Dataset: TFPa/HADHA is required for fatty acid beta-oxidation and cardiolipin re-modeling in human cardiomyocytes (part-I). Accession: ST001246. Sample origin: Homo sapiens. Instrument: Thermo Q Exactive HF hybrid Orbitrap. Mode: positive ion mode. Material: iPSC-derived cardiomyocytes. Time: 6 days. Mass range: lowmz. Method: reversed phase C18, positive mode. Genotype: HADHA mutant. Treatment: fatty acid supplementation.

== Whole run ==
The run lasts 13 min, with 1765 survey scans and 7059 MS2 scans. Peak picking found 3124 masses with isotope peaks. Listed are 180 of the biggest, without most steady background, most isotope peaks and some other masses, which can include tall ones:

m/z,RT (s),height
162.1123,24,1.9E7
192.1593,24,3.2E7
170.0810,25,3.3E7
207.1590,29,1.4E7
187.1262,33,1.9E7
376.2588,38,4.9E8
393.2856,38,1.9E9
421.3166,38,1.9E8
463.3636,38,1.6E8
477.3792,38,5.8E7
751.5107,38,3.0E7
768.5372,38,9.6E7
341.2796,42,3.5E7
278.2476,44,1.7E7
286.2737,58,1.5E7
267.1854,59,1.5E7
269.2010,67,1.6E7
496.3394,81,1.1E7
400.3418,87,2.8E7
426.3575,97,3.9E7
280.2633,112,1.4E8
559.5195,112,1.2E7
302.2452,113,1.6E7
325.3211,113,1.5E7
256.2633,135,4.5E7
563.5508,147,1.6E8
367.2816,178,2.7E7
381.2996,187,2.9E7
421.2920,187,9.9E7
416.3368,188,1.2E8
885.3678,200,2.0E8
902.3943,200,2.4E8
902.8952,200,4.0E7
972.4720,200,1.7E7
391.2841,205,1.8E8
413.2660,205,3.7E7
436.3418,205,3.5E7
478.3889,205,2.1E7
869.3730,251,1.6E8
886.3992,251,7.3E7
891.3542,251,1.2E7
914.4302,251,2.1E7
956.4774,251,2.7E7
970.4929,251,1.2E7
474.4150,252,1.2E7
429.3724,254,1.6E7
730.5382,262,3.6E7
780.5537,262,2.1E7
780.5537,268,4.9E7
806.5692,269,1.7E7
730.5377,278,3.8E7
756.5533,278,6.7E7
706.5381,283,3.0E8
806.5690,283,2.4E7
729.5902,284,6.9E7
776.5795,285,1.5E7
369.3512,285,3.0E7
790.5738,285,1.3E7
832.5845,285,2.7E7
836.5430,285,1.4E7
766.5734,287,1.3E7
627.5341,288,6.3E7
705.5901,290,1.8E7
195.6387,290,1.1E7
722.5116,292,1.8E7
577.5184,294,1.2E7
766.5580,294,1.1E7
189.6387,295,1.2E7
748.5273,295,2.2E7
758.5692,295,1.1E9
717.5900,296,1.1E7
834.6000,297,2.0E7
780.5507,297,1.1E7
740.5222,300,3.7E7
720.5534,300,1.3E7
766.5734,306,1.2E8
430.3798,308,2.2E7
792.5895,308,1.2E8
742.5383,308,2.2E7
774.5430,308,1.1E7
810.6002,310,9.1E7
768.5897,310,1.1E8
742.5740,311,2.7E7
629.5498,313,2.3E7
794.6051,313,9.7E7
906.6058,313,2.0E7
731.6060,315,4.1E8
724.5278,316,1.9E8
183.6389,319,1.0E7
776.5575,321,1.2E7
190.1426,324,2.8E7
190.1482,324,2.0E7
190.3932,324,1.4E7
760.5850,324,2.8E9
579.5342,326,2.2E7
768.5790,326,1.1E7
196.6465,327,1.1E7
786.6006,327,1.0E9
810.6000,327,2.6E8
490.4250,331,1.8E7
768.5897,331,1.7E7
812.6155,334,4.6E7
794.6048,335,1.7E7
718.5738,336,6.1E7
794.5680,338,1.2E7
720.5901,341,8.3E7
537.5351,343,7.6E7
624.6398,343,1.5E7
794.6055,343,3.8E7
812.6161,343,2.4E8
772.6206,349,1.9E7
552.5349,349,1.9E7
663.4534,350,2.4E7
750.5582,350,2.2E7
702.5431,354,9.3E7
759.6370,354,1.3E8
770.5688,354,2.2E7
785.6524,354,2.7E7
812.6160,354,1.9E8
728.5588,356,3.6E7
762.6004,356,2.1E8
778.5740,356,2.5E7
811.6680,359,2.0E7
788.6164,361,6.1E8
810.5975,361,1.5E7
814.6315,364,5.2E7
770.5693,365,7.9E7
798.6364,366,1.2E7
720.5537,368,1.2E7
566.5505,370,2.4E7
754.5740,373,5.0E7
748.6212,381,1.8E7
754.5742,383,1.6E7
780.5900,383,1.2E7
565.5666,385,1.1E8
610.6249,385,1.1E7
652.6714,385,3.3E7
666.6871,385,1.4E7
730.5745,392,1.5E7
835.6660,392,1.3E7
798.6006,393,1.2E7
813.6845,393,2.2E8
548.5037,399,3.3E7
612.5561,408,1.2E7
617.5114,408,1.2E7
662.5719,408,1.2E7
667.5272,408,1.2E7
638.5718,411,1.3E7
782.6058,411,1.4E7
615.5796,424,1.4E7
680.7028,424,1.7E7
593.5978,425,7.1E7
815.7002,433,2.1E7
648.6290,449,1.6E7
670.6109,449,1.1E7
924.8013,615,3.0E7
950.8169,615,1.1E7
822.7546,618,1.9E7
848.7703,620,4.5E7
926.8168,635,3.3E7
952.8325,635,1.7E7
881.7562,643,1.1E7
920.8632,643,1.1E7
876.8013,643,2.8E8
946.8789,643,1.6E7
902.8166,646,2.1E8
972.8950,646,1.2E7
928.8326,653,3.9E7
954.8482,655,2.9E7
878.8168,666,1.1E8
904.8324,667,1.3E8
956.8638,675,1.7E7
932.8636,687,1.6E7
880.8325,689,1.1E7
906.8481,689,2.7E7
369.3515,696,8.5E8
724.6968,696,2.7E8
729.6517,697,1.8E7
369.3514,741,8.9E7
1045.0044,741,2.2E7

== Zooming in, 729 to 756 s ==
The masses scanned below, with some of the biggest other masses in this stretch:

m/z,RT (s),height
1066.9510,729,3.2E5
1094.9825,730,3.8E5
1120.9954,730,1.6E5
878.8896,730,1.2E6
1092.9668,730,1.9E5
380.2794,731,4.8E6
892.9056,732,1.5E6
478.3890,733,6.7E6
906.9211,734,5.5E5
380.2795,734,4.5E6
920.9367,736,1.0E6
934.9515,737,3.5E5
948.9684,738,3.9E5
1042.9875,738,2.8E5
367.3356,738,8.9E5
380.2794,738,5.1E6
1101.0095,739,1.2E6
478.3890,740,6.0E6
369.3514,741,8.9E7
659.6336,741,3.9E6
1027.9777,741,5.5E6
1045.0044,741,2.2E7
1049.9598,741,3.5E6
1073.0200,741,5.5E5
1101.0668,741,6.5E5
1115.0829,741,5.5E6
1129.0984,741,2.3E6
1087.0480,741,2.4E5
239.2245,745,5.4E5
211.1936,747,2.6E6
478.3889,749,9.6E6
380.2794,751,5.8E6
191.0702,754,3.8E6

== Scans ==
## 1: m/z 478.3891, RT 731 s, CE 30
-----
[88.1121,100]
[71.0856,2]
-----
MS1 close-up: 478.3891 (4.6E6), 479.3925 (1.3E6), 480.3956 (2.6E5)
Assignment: Best ion formula, uncertain: C29H52NO4+. Estimated probability 0.81.
Assigned peaks: 88.1121 C5H14N+

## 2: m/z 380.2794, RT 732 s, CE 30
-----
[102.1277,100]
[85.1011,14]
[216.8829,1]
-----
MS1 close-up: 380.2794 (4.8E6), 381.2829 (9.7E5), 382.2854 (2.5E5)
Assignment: The ion is C22H38NO4+. Estimated probability 0.93.
Assigned peaks: 102.1277 C6H16N+; 85.1011 C6H13+

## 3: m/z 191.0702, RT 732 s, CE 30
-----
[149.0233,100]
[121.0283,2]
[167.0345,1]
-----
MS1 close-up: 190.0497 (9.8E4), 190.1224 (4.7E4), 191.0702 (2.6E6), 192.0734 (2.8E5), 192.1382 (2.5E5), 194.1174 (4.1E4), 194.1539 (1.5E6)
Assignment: The ion is C11H11O3+. Estimated probability 0.99.
Candidates for C11H12O4 [M+H-H2O]+, with the chance of each: 2-propoxycarbonylbenzoic acid, CCCOC(=O)c1ccccc1C(=O)O, p=40%; something else, p=60%
Assigned peaks: 149.0233 C8H5O3+

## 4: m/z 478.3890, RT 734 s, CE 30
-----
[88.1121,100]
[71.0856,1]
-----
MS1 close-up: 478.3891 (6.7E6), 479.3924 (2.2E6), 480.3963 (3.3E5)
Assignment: Best ion formula, uncertain: C29H52NO4+. Estimated probability 0.81.
Assigned peaks: 88.1121 C5H14N+

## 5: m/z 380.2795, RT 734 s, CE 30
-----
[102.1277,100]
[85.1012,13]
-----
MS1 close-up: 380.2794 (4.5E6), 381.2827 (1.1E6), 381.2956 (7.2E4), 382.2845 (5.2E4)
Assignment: Best ion formula, uncertain: C22H38NO4+. Estimated probability 0.74.
Assigned peaks: 102.1277 C6H16N+; 85.1012 C6H13+

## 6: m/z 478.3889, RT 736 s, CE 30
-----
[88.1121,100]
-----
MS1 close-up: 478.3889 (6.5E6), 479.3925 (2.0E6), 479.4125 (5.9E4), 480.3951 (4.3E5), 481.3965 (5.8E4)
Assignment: The ion is C29H52NO4+. Estimated probability 0.93. Likely class: Steroids and steroid derivatives. A better scan would help confirm this.
Assigned peaks: 88.1121 C5H14N+

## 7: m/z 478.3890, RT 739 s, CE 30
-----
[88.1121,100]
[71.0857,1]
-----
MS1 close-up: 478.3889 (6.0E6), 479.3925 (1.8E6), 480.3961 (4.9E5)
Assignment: Best ion formula, uncertain: C29H52NO4+. Estimated probability 0.81.
Assigned peaks: 88.1121 C5H14N+

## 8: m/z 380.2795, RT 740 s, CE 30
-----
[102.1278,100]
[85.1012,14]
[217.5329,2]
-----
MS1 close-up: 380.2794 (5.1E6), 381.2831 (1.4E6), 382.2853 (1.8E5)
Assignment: Best ion formula, uncertain: C22H38NO4+. Estimated probability 0.74.
Assigned peaks: 102.1278 C6H16N+; 85.1012 C6H13+

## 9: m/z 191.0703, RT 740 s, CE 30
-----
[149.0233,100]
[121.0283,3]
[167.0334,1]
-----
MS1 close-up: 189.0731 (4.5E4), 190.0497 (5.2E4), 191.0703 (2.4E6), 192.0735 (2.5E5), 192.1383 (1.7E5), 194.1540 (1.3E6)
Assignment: The ion is C11H11O3+. Estimated probability 0.99.
Candidates for C11H12O4 [M+H-H2O]+, with the chance of each: 2-propoxycarbonylbenzoic acid, CCCOC(=O)c1ccccc1C(=O)O, p=40%; something else, p=60%
Assigned peaks: 149.0233 C8H5O3+

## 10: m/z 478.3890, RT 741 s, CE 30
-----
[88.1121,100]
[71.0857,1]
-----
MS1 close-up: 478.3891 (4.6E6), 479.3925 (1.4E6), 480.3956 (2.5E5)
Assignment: Best ion formula, uncertain: C29H52NO4+. Estimated probability 0.81.
Assigned peaks: 88.1121 C5H14N+

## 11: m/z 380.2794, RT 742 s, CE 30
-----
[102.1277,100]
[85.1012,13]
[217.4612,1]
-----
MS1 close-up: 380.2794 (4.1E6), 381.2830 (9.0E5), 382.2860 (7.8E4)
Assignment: Best ion formula, uncertain: C22H38NO4+. Estimated probability 0.82.
Assigned peaks: 102.1277 C6H16N+; 85.1012 C6H13+

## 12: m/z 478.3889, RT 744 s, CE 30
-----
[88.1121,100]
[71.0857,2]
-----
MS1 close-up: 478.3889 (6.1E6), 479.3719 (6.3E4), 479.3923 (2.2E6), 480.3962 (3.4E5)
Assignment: Best ion formula, uncertain: C29H52NO4+. Estimated probability 0.81.
Assigned peaks: 88.1121 C5H14N+

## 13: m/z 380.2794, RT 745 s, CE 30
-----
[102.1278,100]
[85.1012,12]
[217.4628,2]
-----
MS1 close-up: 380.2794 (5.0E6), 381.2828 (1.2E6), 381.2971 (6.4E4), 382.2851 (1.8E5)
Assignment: Best ion formula, uncertain: C22H38NO4+. Estimated probability 0.82.
Assigned peaks: 102.1278 C6H16N+; 85.1012 C6H13+

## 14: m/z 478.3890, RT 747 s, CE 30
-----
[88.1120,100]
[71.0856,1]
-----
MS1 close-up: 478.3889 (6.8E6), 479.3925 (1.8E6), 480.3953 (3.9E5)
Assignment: Best ion formula, uncertain: C29H52NO4+. Estimated probability 0.81.
Assigned peaks: 88.1120 C5H14N+

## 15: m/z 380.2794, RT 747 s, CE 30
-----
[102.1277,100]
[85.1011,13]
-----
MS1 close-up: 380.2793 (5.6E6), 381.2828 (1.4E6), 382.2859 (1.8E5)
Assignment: Best ion formula, uncertain: C22H38NO4+. Estimated probability 0.82.
Assigned peaks: 102.1277 C6H16N+; 85.1011 C6H13+

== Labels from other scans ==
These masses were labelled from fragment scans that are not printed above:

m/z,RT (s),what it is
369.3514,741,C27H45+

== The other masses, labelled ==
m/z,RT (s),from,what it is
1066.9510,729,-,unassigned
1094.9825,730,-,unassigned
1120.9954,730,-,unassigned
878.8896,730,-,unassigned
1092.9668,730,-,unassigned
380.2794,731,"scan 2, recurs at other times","C22H38NO4+ (perhaps background, or a peak's tail)"
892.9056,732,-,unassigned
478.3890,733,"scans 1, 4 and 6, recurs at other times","tentatively C29H52NO4+ (perhaps background, or a peak's tail)"
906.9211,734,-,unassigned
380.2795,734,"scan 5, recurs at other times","tentatively C22H38NO4+ (perhaps background, or a peak's tail)"
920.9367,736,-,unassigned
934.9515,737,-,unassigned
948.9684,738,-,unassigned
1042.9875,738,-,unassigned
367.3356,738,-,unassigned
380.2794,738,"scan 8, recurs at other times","tentatively C22H38NO4+ (perhaps background, or a peak's tail)"
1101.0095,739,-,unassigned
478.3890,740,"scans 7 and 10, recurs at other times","tentatively C29H52NO4+ (perhaps background, or a peak's tail)"
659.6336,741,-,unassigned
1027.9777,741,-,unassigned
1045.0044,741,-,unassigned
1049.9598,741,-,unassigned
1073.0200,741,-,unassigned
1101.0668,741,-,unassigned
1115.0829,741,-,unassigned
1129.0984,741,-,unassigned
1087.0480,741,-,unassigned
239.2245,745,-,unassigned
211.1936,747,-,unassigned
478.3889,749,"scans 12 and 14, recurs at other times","tentatively C29H52NO4+ (perhaps background, or a peak's tail)"
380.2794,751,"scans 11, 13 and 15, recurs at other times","tentatively C22H38NO4+ (perhaps background, or a peak's tail)"
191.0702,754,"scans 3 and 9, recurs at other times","C11H11O3+ (perhaps background, or a peak's tail)"